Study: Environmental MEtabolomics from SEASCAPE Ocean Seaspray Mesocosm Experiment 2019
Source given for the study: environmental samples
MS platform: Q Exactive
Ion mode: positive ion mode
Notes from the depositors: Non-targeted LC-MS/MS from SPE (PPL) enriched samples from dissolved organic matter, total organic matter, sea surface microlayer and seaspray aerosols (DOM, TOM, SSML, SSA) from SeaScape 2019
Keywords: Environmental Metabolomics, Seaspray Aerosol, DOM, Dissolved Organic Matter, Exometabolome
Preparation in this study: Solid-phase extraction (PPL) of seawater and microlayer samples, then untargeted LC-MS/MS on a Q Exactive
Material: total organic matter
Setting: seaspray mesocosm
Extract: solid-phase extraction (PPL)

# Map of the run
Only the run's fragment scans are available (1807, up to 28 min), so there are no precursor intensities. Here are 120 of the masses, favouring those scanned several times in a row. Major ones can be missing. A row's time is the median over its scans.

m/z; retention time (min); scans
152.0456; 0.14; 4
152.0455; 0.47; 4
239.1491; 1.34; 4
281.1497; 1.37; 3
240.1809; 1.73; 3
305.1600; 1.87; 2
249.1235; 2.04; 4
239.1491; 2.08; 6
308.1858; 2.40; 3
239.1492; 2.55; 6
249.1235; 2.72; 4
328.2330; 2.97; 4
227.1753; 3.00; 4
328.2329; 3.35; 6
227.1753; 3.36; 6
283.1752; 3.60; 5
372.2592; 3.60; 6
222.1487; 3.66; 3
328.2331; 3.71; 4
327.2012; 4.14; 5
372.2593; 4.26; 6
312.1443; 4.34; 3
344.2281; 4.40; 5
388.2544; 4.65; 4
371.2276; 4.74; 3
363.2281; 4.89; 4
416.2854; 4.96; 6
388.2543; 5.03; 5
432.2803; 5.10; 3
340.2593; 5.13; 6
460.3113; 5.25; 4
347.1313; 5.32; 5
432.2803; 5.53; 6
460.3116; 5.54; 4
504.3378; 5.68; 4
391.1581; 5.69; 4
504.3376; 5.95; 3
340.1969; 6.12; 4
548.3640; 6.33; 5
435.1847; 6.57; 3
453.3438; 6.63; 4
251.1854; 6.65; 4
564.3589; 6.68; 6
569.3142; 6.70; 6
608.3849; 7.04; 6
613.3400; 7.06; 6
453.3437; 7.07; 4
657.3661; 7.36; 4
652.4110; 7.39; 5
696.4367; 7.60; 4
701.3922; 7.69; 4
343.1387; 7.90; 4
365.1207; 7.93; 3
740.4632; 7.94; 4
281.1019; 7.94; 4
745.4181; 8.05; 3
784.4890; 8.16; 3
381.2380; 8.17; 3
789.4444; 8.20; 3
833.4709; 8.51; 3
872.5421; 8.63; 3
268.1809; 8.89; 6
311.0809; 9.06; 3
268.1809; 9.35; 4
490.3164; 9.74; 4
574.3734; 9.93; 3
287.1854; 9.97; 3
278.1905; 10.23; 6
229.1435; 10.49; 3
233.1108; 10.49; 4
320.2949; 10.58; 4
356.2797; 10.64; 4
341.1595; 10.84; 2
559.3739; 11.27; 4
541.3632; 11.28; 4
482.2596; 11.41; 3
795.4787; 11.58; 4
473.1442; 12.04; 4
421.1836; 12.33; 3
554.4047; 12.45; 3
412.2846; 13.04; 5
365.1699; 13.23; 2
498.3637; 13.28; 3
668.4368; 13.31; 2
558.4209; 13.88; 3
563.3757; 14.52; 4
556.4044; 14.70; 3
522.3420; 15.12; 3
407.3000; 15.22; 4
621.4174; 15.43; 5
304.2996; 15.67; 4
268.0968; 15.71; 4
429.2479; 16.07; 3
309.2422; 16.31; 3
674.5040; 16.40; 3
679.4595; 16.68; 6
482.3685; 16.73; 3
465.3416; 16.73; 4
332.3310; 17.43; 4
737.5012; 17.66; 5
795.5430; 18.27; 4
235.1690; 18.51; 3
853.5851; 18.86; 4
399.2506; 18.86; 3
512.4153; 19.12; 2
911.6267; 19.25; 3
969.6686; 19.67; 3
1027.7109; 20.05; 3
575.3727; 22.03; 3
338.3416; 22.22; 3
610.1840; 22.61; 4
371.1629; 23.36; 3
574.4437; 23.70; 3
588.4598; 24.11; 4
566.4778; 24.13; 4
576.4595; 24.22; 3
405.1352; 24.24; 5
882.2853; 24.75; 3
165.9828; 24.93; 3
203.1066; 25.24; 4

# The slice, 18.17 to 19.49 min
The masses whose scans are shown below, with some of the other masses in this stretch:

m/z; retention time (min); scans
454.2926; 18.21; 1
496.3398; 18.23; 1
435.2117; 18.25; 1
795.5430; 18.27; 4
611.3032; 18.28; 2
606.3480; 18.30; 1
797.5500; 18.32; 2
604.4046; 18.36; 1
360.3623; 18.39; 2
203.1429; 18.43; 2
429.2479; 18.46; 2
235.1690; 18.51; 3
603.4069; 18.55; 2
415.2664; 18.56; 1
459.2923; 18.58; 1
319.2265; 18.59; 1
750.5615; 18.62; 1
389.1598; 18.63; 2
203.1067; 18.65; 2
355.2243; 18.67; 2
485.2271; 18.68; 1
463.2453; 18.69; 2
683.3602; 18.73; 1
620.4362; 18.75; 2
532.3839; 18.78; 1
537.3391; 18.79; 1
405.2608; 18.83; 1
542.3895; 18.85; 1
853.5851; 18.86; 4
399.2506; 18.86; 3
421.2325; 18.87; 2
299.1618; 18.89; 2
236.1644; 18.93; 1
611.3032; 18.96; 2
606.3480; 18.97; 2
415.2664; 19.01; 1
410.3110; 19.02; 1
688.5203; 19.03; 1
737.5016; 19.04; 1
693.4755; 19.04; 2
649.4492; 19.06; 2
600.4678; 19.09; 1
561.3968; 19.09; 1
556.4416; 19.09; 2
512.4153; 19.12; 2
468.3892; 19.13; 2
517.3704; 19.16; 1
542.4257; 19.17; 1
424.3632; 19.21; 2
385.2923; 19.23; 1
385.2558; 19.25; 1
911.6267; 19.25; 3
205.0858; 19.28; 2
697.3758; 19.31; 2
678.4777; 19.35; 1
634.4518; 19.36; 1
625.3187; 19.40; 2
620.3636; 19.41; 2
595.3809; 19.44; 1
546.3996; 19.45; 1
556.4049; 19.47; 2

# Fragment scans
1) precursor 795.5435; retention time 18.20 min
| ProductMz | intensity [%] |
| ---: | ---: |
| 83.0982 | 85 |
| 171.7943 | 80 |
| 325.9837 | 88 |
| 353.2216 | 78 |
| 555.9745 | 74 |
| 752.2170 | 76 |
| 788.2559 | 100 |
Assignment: Ion formula C39H80NaO14+; adduct and structure open. This ion alone may not settle the call.

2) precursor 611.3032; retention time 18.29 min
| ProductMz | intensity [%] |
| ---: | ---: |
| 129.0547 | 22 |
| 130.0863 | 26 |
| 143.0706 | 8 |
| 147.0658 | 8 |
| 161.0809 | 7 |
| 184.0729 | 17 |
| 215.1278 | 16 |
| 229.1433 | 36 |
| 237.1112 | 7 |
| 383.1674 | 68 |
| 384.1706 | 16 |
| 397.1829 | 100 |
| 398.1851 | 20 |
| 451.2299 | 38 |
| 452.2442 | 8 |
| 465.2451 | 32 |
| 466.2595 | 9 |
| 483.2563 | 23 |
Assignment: Likely formula C29H48O12 ([M+Na]+, ion C29H48NaO12+).
Fragment ions:
- 129.0547 C6H9O3+
- 143.0706 C7H11O3+
- 147.0658 C6H11O4+
- 161.0809 C7H13O4+
- 215.1278 C11H19O4+
- 229.1433 C12H21O4+
- 237.1112 C13H17O4+
- 383.1674 C17H28NaO8+
- 397.1829 C18H30NaO8+
- 451.2299 C22H36NaO8+
- 465.2451 C23H38NaO8+
- 483.2563 C23H40NaO9+

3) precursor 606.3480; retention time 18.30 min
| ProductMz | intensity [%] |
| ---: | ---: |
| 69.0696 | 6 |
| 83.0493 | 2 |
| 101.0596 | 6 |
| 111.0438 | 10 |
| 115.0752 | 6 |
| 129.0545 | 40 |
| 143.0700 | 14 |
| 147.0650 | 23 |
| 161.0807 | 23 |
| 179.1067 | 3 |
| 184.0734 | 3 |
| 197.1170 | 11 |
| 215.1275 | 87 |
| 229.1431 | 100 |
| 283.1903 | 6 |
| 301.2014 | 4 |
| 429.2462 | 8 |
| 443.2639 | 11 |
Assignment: Elutes with scan 2, and together they fit one molecule, C29H48O12, as [M+Na]+ there and [M+NH4]+ here. That would make the ion C29H52NO12+.
Fragment ions:
- 69.0696 C5H9+
- 101.0596 C5H9O2+
- 111.0438 C6H7O2+
- 115.0752 C6H11O2+
- 129.0545 C6H9O3+
- 143.0700 C7H11O3+
- 147.0650 C6H11O4+
- 161.0807 C7H13O4+
- 197.1170 C11H17O3+
- 215.1275 C11H19O4+
- 229.1431 C12H21O4+
- 283.1903 C16H27O4+
- 429.2462 C22H37O8+
- 443.2639 C23H39O8+

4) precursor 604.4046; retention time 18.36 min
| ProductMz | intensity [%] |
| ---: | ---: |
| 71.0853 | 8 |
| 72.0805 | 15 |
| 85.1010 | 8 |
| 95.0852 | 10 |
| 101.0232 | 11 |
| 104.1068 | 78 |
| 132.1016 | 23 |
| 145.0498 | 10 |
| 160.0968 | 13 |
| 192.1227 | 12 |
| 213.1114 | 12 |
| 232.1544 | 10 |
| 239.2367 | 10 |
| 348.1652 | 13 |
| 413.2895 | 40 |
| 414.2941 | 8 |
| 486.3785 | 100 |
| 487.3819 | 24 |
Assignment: Tentative composition C31H58NO10+. The call may need more than this one scan.
Fragment ions:
- 71.0853 C5H11+
- 85.1010 C6H13+
- 95.0852 C7H11+
- 101.0232 C4H5O3+
- 145.0498 C6H9O4+
- 160.0968 C7H14NO3+
- 192.1227 C8H18NO4+
- 213.1114 C11H17O4+
- 232.1544 C11H22NO4+
- 239.2367 C16H31O+
- 348.1652 C15H26NO8+
- 413.2895 C23H41O6+
- 486.3785 C27H52NO6+

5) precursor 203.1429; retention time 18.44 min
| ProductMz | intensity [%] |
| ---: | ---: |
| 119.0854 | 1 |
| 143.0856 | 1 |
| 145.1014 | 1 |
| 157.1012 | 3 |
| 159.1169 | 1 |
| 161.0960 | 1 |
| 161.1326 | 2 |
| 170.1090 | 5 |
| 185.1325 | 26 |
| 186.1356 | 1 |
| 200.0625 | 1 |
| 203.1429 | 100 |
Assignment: Ion formula C14H19O+; adduct and structure open.
Fragment ions:
- 119.0854 C9H11+ loss of C5H8O
- 157.1012 C12H13+ loss of C2H6O
- 161.1326 C12H17+ loss of C2H2O
- 170.1090 C13H14+•
- 185.1325 C14H17+ loss of H2O
- 203.1429 C14H19O+ precursor

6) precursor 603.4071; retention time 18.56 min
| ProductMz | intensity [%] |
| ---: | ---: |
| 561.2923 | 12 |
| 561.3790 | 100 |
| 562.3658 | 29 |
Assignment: Ion formula C30H60NaO10+; adduct and structure open. This ion alone may not settle the call.

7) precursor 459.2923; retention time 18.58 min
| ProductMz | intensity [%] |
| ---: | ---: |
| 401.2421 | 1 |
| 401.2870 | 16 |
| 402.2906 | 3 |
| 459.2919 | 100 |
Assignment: Likely formula C22H44O8 ([M+Na]+, ion C22H44NaO8+). Likely class: Carboxylic acids and derivatives.
Fragment ions:
- 401.2870 C20H42NaO6+ loss of C2H2O2
- 459.2919 C22H44NaO8+ precursor
Candidates for C22H44O8 [M+Na]+, with the chance of each:
- CCCCCCCCCCOCCOCCOCCOCCOCCOCC(=O)O, p=48%
- none of these, p=52%

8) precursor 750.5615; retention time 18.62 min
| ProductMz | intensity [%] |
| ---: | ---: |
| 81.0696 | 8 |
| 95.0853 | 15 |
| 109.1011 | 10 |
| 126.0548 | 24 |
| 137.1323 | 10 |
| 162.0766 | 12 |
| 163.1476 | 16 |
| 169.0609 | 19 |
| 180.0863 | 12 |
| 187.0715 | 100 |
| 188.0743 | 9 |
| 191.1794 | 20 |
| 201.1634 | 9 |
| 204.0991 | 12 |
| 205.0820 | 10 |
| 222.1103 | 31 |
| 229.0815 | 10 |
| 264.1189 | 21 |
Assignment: Likely formula C42H75N3O8 ([M+H]+, ion C42H76N3O8+).
Fragment ions:
- 81.0696 C6H9+
- 95.0853 C7H11+
- 109.1011 C8H13+
- 126.0548 C6H8NO2+
- 137.1323 C10H17+
- 162.0766 C6H12NO4+
- 163.1476 C12H19+
- 169.0609 C7H9N2O3+
- 180.0863 C6H14NO5+
- 187.0715 C7H11N2O4+
- 191.1794 C14H23+
- 201.1634 C15H21+
- 205.0820 C7H13N2O5+
- 229.0815 C9H13N2O5+
- 264.1189 C9H18N3O6+
Candidates for C42H75N3O8 [M+H]+, with the chance of each:
- bacteriohopane-,32,33,34-triol-35-cyclitolguanine, CC(CCC(O)C(O)C(O)COC1C(N=C(N)N)C(O)C(O)C1(O)CO)C1CCC2(C)C1CCC1(C)C2CCC2C3(C)CCCC(C)(C)C3CCC21C, p=43%
- none of these, p=57%

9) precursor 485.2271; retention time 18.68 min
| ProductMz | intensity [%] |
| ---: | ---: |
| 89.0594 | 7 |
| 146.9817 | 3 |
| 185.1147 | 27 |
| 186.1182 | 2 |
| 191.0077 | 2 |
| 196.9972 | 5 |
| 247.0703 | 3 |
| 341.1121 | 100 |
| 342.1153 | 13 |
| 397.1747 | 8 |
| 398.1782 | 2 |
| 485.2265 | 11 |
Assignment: Likely formula C22H39O8P ([M+Na]+, ion C22H39NaO8P+). Likely class: Organic phosphoric acids and derivatives.
Fragment ions:
- 89.0594 C4H9O2+
- 185.1147 C8H18NaO3+
- 196.9972 C6H7NaO4P+
- 341.1121 C14H23NaO6P+
- 397.1747 C18H31NaO6P+ loss of C4H8O2
- 485.2265 C22H39NaO8P+ precursor
Candidates for C22H39O8P [M+Na]+, with the chance of each:
- CCCCOCCOCCOP(=O)(OCCOCCOCCCC)Oc1ccccc1 (in silico), p=21%
- none of these, p=79%

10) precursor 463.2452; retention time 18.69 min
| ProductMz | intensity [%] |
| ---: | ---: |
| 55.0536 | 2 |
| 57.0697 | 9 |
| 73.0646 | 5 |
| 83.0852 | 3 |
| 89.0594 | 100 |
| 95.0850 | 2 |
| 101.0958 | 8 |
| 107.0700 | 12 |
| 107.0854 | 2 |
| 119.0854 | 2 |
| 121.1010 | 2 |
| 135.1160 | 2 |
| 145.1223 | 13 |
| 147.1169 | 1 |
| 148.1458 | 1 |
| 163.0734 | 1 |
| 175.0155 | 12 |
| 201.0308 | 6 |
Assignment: Appears at about the same time as scan 9, and together they fit one molecule, C22H39O8P, as [M+Na]+ there and [M+H]+ here. So this ion is probably C22H40O8P+.
Fragment ions:
- 57.0697 C4H9+
- 73.0646 C4H9O+
- 89.0594 C4H9O2+
- 101.0958 C6H13O+
- 107.0700 C4H11O3+
- 145.1223 C8H17O2+
- 175.0155 C6H8O4P+
- 201.0308 C8H10O4P+

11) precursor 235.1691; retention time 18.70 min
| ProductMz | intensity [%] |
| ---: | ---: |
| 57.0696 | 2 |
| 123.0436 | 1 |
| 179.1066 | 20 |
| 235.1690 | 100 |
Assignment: [M+H]+ of C15H22O2, probably 3,5-Ditert-butyl-4-hydroxybenzaldehyde, CC(C)(C)c1cc(C=O)cc(C(C)(C)C)c1O.
Fragment ions:
- 57.0696 C4H9+
- 179.1066 C11H15O2+ loss of C4H8
- 235.1690 C15H23O2+ precursor
Candidates for C15H22O2 [M+H]+, with the chance of each:
- 3,5-Ditert-butyl-4-hydroxybenzaldehyde, CC(C)(C)c1cc(C=O)cc(C(C)(C)C)c1O, p=88%
- 3,5-Di-tert-butylsalicylaldehyde, CC(C)(C)c1cc(C=O)c(O)c(C(C)(C)C)c1, p=6%
- none of these, p=6%

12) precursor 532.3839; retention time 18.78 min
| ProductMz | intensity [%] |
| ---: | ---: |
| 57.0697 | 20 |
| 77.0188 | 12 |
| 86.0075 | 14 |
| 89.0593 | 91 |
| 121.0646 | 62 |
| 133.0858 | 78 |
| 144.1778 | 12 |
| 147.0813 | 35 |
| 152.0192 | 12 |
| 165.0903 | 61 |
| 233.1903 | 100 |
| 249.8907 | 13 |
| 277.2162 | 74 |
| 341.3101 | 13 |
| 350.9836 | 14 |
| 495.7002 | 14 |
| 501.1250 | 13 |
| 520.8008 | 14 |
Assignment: [M+NH4]+ of C28H50O8, probably CC(C)(C)CC(C)(C)c1ccc(OCCOCCOCCOCCOCCOCCOCCO)cc1. Likely class: Benzene and substituted derivatives.
Fragment ions:
- 57.0697 C4H9+
- 121.0646 C8H9O+
- 152.0192 C3H6NO6+
- 165.0903 C10H13O2+
- 233.1903 C16H25O+
- 277.2162 C18H29O2+
Candidates for C28H50O8 [M+NH4]+, with the chance of each:
- CC(C)(C)CC(C)(C)c1ccc(OCCOCCOCCOCCOCCOCCOCCO)cc1, p=75%
- none of these, p=25%

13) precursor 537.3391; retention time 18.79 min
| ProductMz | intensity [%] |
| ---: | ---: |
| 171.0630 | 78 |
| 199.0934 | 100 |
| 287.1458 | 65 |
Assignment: Appears at about the same time as scan 12, and together they fit one molecule, C28H50O8, as [M+NH4]+ there and [M+Na]+ here. [M+Na]+ of C28H50O8, probably CC(C)(C)CC(C)(C)c1ccc(OCCOCCOCCOCCOCCOCCOCCO)cc1. Likely class: Benzene and substituted derivatives.
Fragment ions:
- 171.0630 C6H12NaO4+
- 199.0934 C8H16NaO4+
- 287.1458 C12H24NaO6+
Candidates for C28H50O8 [M+Na]+, with the chance of each:
- CC(C)(C)CC(C)(C)c1ccc(OCCOCCOCCOCCOCCOCCOCCO)cc1, p=70%
- CCCCCCCCc1ccc(OCCOCCOCCOCCOCCOCCOCCO)cc1, p=4%
- none of these, p=26%

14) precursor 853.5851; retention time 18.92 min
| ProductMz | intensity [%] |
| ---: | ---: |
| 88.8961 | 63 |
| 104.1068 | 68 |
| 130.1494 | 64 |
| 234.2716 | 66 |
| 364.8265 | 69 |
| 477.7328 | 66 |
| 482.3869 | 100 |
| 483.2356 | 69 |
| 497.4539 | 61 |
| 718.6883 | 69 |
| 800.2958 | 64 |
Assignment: Tentative composition C42H86NaO15+. This ion alone may not settle the call.

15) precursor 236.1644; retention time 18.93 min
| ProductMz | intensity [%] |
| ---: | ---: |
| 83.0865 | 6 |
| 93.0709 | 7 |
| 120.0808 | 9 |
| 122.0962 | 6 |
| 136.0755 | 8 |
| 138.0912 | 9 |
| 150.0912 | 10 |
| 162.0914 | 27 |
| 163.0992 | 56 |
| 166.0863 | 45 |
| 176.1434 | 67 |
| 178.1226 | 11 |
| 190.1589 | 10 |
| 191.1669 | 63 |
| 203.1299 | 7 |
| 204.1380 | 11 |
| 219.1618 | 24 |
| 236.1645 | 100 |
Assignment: Likely formula C14H21NO2 ([M+H]+, ion C14H22NO2+).
Fragment ions:
- 120.0808 C8H10N+
- 122.0962 C8H12N+
- 136.0755 C8H10NO+
- 138.0912 C8H12NO+ loss of C6H10O
- 150.0912 C9H12NO+ loss of C5H10O
- 162.0914 C10H12NO+ loss of C4H10O
- 163.0992 C10H13NO+•
- 166.0863 C9H12NO2+ loss of C5H10
- 176.1434 C12H18N+ loss of C2H4O2
- 178.1226 C11H16NO+ loss of C3H6O
- 190.1589 C13H20N+ loss of CH2O2
- 191.1669 C13H21N+•
- 203.1299 C13H17NO+•
- 204.1380 C13H18NO+ loss of CH4O
- 219.1618 C14H21NO+•
- 236.1645 C14H22NO2+ precursor

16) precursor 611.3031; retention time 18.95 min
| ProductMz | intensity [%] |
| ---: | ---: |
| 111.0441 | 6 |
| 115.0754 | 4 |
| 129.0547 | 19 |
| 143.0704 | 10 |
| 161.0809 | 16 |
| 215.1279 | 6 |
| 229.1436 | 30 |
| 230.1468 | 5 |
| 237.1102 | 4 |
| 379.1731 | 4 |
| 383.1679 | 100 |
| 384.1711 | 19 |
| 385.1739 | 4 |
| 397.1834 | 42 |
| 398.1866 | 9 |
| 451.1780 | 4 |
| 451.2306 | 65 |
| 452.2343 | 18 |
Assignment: Likely formula C29H48O12 ([M+Na]+, ion C29H48NaO12+).
Fragment ions:
- 111.0441 C6H7O2+
- 115.0754 C6H11O2+
- 129.0547 C6H9O3+
- 143.0704 C7H11O3+
- 161.0809 C7H13O4+
- 215.1279 C11H19O4+
- 229.1436 C12H21O4+
- 383.1679 C17H28NaO8+
- 397.1834 C18H30NaO8+

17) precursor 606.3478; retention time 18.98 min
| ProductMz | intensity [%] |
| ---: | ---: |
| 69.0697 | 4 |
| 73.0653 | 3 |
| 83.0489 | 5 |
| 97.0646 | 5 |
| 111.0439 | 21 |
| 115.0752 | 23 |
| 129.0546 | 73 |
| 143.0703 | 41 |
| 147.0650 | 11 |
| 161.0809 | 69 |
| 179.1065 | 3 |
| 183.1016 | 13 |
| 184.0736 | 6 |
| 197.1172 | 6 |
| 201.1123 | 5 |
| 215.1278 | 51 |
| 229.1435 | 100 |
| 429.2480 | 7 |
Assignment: Appears at about the same time as scan 16, and the two masses fit one molecule, C29H48O12, as [M+Na]+ there and [M+NH4]+ here. So this ion is probably C29H52NO12+.
Fragment ions:
- 69.0697 C5H9+
- 83.0489 C5H7O+
- 97.0646 C6H9O+
- 111.0439 C6H7O2+
- 115.0752 C6H11O2+
- 129.0546 C6H9O3+
- 143.0703 C7H11O3+
- 147.0650 C6H11O4+
- 161.0809 C7H13O4+
- 183.1016 C10H15O3+
- 197.1172 C11H17O3+
- 201.1123 C10H17O4+
- 215.1278 C11H19O4+
- 229.1435 C12H21O4+
- 429.2480 C22H37O8+

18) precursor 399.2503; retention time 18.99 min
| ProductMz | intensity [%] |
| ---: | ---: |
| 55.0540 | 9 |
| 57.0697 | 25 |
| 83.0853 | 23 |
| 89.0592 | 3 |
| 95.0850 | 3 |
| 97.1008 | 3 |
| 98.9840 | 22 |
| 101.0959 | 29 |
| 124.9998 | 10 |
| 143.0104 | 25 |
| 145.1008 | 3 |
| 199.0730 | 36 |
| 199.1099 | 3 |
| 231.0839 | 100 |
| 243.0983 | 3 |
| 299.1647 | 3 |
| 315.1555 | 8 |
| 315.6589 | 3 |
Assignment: [M+H]+ of C18H39O7P, probably Tri(butoxyethyl)phosphate, CCCCOCCOP(=O)(OCCOCCCC)OCCOCCCC.
Fragment ions:
- 55.0540 C4H7+
- 57.0697 C4H9+
- 83.0853 C6H11+
- 98.9840 H4O4P+
- 101.0959 C6H13O+
- 124.9998 C2H6O4P+
- 143.0104 C2H8O5P+
- 199.0730 C6H16O5P+
- 315.1555 C12H28O7P+ loss of C6H12
Candidates for C18H39O7P [M+H]+, with the chance of each:
- Tri(butoxyethyl)phosphate, CCCCOCCOP(=O)(OCCOCCCC)OCCOCCCC, p=79%
- tris[2-(2-methylpropoxy)ethyl] phosphate, CC(C)COCCOP(=O)(OCCOCC(C)C)OCCOCC(C)C, p=6%
- tris(2-butan-2-yloxyethyl) phosphate, CCC(C)OCCOP(=O)(OCCOC(C)CC)OCCOC(C)CC, p=3%
- tris[2-[(2-methylpropan-2-yl)oxy]ethyl] phosphate, CC(C)(C)OCCOP(=O)(OCCOC(C)(C)C)OCCOC(C)(C)C, p=3%
- none of these, p=9%

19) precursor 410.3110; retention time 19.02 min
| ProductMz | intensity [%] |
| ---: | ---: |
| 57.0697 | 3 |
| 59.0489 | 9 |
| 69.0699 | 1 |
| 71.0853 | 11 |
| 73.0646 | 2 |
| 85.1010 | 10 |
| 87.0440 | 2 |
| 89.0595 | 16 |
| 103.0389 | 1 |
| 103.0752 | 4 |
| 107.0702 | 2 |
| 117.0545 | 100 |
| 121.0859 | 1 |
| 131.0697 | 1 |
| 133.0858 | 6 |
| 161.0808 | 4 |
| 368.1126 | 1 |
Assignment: Likely formula C20H40O7 ([M+NH4]+, ion C20H44NO7+). Likely class: Carboxylic acids and derivatives.
Fragment ions:
- 59.0489 C3H7O+
- 71.0853 C5H11+
- 85.1010 C6H13+
- 89.0595 C4H9O2+
- 103.0752 C5H11O2+
- 117.0545 C5H9O3+
- 133.0858 C6H13O3+
Candidates for C20H40O7 [M+NH4]+, with the chance of each:
- CCCCCCCCCOCCOCCOCCOCCOCC(=O)OC (in silico), p=21%
- none of these, p=79%

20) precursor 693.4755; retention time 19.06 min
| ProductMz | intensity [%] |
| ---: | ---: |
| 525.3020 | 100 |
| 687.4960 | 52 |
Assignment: Tentative composition C34H70NaO12+. This ion alone may not settle the call.

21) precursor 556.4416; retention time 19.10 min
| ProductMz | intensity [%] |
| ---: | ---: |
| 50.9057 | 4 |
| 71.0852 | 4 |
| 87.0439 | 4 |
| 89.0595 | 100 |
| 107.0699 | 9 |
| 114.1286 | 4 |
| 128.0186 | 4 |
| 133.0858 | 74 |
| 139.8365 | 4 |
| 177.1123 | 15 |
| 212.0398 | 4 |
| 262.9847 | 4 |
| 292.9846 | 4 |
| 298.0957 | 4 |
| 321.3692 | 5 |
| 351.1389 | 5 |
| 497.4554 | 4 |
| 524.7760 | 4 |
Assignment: Likely Octaethylene glycol monododecyl ether, CCCCCCCCCCCCOCCOCCOCCOCCOCCOCCOCCOCCO or a close isomer (C28H58O9, [M+NH4]+). Likely class: Organooxygen compounds.
Fragment ions:
- 71.0852 C5H11+
- 89.0595 C4H9O2+
- 107.0699 C4H11O3+
- 133.0858 C6H13O3+
- 177.1123 C8H17O4+

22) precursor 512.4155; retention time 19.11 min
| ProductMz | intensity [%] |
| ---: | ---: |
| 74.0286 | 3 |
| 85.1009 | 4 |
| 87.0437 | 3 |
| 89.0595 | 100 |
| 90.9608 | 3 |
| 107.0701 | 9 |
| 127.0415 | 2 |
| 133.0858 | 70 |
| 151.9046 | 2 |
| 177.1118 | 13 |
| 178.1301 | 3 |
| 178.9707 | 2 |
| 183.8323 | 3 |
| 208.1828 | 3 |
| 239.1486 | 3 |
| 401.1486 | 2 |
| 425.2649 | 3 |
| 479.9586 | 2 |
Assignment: [M+NH4]+ of C26H54O8; a weak lead is Dodecylheptaglycol, CCCCCCCCCCCCOCCOCCOCCOCCOCCOCCOCCO or something close to it. Likely class: Organooxygen compounds.
Fragment ions:
- 89.0595 C4H9O2+
- 107.0701 C4H11O3+
- 133.0858 C6H13O3+
- 177.1118 C8H17O4+

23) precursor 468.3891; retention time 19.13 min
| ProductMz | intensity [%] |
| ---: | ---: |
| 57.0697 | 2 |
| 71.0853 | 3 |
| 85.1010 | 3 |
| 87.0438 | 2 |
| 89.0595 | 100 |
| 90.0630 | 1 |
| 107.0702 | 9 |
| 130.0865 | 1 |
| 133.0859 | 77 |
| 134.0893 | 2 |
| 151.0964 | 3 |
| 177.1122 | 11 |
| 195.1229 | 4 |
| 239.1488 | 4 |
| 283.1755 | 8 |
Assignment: Likely formula C24H50O7 ([M+NH4]+, ion C24H54NO7+). Likely class: Organooxygen compounds.
Fragment ions:
- 107.0702 C4H11O3+
- 239.1488 C10H23O6+
- 283.1755 C12H27O7+
Candidates for C24H50O7 [M+NH4]+, with the chance of each:
- Hexaethylene glycol monododecyl ether, CCCCCCCCCCCCOCCOCCOCCOCCOCCOCCO, p=38%
- CCCCCCCCCCC(C)OCCOCCOCCOCCOCCOCCO (in silico), p=5%
- none of these, p=57%

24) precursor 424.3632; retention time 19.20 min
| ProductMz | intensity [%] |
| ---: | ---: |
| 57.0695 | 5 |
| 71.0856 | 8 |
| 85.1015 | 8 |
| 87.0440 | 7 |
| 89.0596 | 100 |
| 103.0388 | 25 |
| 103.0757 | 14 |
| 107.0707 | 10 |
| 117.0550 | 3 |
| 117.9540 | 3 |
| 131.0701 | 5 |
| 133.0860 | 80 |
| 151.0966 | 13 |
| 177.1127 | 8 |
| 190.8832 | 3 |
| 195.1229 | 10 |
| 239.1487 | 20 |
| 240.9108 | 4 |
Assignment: [M+NH4]+ of C22H46O6; a weak lead is Laureth-5, CCCCCCCCCCCCOCCOCCOCCOCCOCCO or something close to it.
Fragment ions:
- 57.0695 C4H9+
- 71.0856 C5H11+
- 85.1015 C6H13+
- 87.0440 C4H7O2+
- 103.0388 C4H7O3+
- 103.0757 C5H11O2+
- 107.0707 C4H11O3+
- 131.0701 C6H11O3+
- 151.0966 C6H15O4+
- 195.1229 C8H19O5+
- 239.1487 C10H23O6+

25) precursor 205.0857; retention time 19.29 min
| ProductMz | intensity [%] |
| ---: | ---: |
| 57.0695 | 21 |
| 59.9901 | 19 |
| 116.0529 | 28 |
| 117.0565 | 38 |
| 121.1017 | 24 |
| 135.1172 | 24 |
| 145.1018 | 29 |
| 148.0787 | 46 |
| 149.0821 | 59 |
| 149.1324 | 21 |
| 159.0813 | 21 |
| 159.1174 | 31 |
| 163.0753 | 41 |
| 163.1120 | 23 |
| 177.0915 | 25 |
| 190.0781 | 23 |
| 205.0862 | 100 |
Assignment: Tentative composition C12H13O3+. This scan alone may not settle the call.

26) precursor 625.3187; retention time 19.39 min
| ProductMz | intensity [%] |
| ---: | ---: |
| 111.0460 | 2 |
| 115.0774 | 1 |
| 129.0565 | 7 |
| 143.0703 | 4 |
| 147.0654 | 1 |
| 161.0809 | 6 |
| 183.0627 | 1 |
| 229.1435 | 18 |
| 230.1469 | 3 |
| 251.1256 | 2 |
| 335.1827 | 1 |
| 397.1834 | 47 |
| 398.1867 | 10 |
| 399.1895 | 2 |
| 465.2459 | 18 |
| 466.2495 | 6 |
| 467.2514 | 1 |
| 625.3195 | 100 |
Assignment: Likely formula C30H50O12 ([M+Na]+, ion C30H50NaO12+).
Fragment ions:
- 143.0703 C7H11O3+
- 161.0809 C7H13O4+
- 229.1435 C12H21O4+
- 397.1834 C18H30NaO8+
- 465.2459 C23H38NaO8+
- 625.3195 C30H50NaO12+ precursor

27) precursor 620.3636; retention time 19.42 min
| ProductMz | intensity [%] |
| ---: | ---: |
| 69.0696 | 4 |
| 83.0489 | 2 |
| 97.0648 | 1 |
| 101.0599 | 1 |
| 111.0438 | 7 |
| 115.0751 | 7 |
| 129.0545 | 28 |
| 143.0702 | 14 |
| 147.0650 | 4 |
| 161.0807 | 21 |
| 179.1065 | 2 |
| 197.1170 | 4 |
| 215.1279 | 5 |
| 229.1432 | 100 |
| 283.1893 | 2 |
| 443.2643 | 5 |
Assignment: Appears at about the same time as scan 26, and together they fit one molecule, C30H50O12, as [M+Na]+ there and [M+NH4]+ here. So this ion is probably C30H54NO12+.
Fragment ions:
- 69.0696 C5H9+
- 111.0438 C6H7O2+
- 115.0751 C6H11O2+
- 129.0545 C6H9O3+
- 143.0702 C7H11O3+
- 147.0650 C6H11O4+
- 161.0807 C7H13O4+
- 197.1170 C11H17O3+
- 215.1279 C11H19O4+
- 229.1432 C12H21O4+
- 443.2643 C23H39O8+

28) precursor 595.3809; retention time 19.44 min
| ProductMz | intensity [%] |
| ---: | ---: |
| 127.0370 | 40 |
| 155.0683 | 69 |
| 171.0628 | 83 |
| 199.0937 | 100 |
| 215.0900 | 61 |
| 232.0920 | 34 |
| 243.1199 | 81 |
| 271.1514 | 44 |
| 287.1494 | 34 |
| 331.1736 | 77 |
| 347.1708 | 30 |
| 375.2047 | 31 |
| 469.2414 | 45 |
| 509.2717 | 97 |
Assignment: Likely formula C31H56O9 ([M+Na]+, ion C31H56NaO9+). Likely class: Benzene and substituted derivatives.
Fragment ions:
- 127.0370 C4H8NaO3+
- 155.0683 C6H12NaO3+
- 171.0628 C6H12NaO4+
- 199.0937 C8H16NaO4+
- 243.1199 C10H20NaO5+
- 271.1514 C12H24NaO5+
- 287.1494 C14H23O6+
- 331.1736 C16H27O7+
- 347.1708 C16H27O8+
- 469.2414 C22H38NaO9+
- 509.2717 C25H42NaO9+ loss of C6H14
Candidates for C31H56O9 [M+Na]+, with the chance of each:
- CCCCCCC(C)(C)c1ccc(OCCOCCOCCOCCOCCOCCOCCOCCO)cc1, p=34%
- CCC(C)(C)CC(C)(C)c1ccc(OCCOCCOCCOCCOCCOCCOCCOCCO)cc1 (in silico), p=3%
- none of these, p=63%

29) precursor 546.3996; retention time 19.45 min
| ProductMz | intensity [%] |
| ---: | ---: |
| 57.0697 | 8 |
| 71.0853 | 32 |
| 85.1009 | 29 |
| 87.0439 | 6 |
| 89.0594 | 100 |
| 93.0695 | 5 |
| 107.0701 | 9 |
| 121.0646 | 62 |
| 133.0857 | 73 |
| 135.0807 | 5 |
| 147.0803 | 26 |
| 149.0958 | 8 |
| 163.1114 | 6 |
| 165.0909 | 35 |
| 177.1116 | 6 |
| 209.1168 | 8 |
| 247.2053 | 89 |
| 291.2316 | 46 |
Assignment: Likely formula C29H52O8 ([M+NH4]+, ion C29H56NO8+). Likely class: Phenol ethers.
Fragment ions:
- 57.0697 C4H9+
- 71.0853 C5H11+
- 85.1009 C6H13+
- 87.0439 C4H7O2+
- 93.0695 C7H9+
- 107.0701 C4H11O3+
- 121.0646 C8H9O+
- 135.0807 C9H11O+
- 147.0803 C10H11O+
- 149.0958 C10H13O+
- 163.1114 C11H15O+
- 165.0909 C10H13O2+
- 209.1168 C12H17O3+
- 247.2053 C17H27O+
- 291.2316 C19H31O2+
Candidates for C29H52O8 [M+NH4]+, with the chance of each:
- CCCCCCCCCc1ccc(OCCOCCOCCOCCOCCOCCOCCO)cc1, p=49%
- CCCCCCC(C)(C)c1ccc(OCCOCCOCCOCCOCCOCCOCCO)cc1, p=6%
- CCC(C)CCC(CC)c1ccc(OCCOCCOCCOCCOCCOCCOCCO)cc1, p=5%
- CC(C)CCCCCCc1ccc(OCCOCCOCCOCCOCCOCCOCCO)cc1, p=3%
- none of these, p=37%

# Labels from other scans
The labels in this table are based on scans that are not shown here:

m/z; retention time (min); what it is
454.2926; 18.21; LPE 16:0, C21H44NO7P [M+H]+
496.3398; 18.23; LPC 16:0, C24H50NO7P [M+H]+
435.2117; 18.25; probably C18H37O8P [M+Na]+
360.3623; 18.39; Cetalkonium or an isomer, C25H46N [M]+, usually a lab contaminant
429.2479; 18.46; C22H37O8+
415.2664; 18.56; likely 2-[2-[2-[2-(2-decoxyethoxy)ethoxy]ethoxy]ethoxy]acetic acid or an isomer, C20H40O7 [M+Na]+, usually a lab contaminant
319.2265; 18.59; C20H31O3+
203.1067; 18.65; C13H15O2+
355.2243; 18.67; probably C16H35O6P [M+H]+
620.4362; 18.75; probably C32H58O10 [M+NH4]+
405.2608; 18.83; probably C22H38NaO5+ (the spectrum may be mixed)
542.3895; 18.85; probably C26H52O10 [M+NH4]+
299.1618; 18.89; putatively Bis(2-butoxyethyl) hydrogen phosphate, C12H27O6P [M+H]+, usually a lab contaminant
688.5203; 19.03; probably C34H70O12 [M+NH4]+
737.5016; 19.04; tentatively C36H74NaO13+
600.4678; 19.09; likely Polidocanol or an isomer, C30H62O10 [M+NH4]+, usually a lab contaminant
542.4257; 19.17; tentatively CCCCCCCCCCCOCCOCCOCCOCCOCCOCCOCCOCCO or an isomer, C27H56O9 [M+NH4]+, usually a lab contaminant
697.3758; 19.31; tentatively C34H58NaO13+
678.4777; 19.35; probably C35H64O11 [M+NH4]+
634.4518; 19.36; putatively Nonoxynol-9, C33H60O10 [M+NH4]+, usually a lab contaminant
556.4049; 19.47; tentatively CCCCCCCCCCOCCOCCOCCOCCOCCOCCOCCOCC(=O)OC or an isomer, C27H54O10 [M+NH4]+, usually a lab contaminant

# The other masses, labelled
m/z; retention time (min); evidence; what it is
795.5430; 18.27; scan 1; probably C39H80NaO14+
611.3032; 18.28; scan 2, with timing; probably [M+Na]+ of the molecule that gives 606.3480 (C29H48O12)
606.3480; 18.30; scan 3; probably C29H48O12 [M+NH4]+
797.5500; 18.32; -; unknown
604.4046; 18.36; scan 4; tentatively C31H58NO10+
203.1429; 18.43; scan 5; C14H19O+
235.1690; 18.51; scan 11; likely 3,5-Ditert-butyl-4-hydroxybenzaldehyde, C15H22O2 [M+H]+, usually a lab contaminant
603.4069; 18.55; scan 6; probably C30H60NaO10+
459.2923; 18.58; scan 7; probably C22H44O8 [M+Na]+
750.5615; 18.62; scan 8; probably C42H75N3O8 [M+H]+
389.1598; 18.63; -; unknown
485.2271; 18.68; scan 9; probably C22H39O8P [M+Na]+
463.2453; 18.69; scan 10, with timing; probably [M+H]+ of the molecule that gives 485.2271 (C22H39O8P)
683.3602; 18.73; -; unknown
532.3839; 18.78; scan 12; likely CC(C)(C)CC(C)(C)c1ccc(OCCOCCOCCOCCOCCOCCOCCO)cc1, C28H50O8 [M+NH4]+, usually a lab contaminant
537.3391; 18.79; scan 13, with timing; probably [M+Na]+ of the molecule that gives 532.3839 (C28H50O8), usually a lab contaminant
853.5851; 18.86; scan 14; tentatively C42H86NaO15+
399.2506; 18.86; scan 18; likely Tri(butoxyethyl)phosphate, C18H39O7P [M+H]+, usually a lab contaminant
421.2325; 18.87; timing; probably [M+Na]+ of the molecule that gives 399.2506 (likely Tri(butoxyethyl)phosphate), usually a lab contaminant
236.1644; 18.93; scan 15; probably C14H21NO2 [M+H]+
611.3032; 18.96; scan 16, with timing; probably [M+Na]+ of the molecule that gives 606.3480 (C29H48O12)
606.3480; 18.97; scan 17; probably C29H48O12 [M+NH4]+
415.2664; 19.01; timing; probably [M+Na]+ of the molecule that gives 410.3110 (C20H40O7)
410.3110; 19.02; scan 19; probably C20H40O7 [M+NH4]+
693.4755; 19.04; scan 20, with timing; probably [M+Na]+ of the molecule that gives 688.5203 (C34H70O12)
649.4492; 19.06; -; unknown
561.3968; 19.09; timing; probably [M+Na]+ of the molecule that gives 556.4416 (likely Octaethylene glycol monododecyl ether or an isomer), usually a lab contaminant
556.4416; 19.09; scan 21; likely Octaethylene glycol monododecyl ether or an isomer, C28H58O9 [M+NH4]+, usually a lab contaminant
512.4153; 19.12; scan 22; tentatively Dodecylheptaglycol or an isomer, C26H54O8 [M+NH4]+, usually a lab contaminant
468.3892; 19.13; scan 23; probably C24H50O7 [M+NH4]+, in a PEG-type series, so probably a contaminant
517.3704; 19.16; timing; probably [M+Na]+ of the molecule that gives 512.4153 (tentatively Dodecylheptaglycol or an isomer), usually a lab contaminant
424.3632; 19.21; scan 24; tentatively Laureth-5 or an isomer, C22H46O6 [M+NH4]+, usually a lab contaminant
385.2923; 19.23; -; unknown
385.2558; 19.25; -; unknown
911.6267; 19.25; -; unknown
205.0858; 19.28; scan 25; tentatively C12H13O3+
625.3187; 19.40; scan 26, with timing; probably [M+Na]+ of the molecule that gives 620.3636 (C30H50O12)
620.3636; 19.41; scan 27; probably C30H50O12 [M+NH4]+
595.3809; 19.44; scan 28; probably C31H56O9 [M+Na]+
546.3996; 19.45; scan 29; probably C29H52O8 [M+NH4]+

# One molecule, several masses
- At 18.30 min, 2 masses probably come from one molecule, C29H48O12: 606.3480 [M+NH4]+ and 611.3032 [M+Na]+.
- At 18.68 min, 2 masses probably come from one molecule, C22H39O8P: 485.2271 [M+Na]+ and 463.2453 [M+H]+.
- At 18.78 min, 2 masses probably come from one molecule, likely CC(C)(C)CC(C)(C)c1ccc(OCCOCCOCCOCCOCCOCCOCCO)cc1 (C28H50O8), usually a lab contaminant: 532.3839 [M+NH4]+ and 537.3391 [M+Na]+.
- At 18.86 min, 2 masses probably come from one molecule, likely Tri(butoxyethyl)phosphate (C18H39O7P), usually a lab contaminant: 399.2506 [M+H]+ and 421.2325 [M+Na]+.
- At 18.97 min, 2 masses probably come from one molecule, C29H48O12: 606.3480 [M+NH4]+ and 611.3032 [M+Na]+.
- At 19.02 min, 2 masses probably come from one molecule, C20H40O7: 410.3110 [M+NH4]+ and 415.2664 [M+Na]+.
- At 19.03 min, 2 masses probably come from one molecule, C34H70O12: 688.5203 [M+NH4]+ and 693.4755 [M+Na]+.
- At 19.09 min, 2 masses probably come from one molecule, likely Octaethylene glycol monododecyl ether or an isomer (C28H58O9), usually a lab contaminant: 556.4416 [M+NH4]+ and 561.3968 [M+Na]+.
- At 19.12 min, 2 masses probably come from one molecule, tentatively Dodecylheptaglycol or an isomer (C26H54O8), usually a lab contaminant: 512.4153 [M+NH4]+ and 517.3704 [M+Na]+.
- At 19.41 min, 2 masses probably come from one molecule, C30H50O12: 620.3636 [M+NH4]+ and 625.3187 [M+Na]+.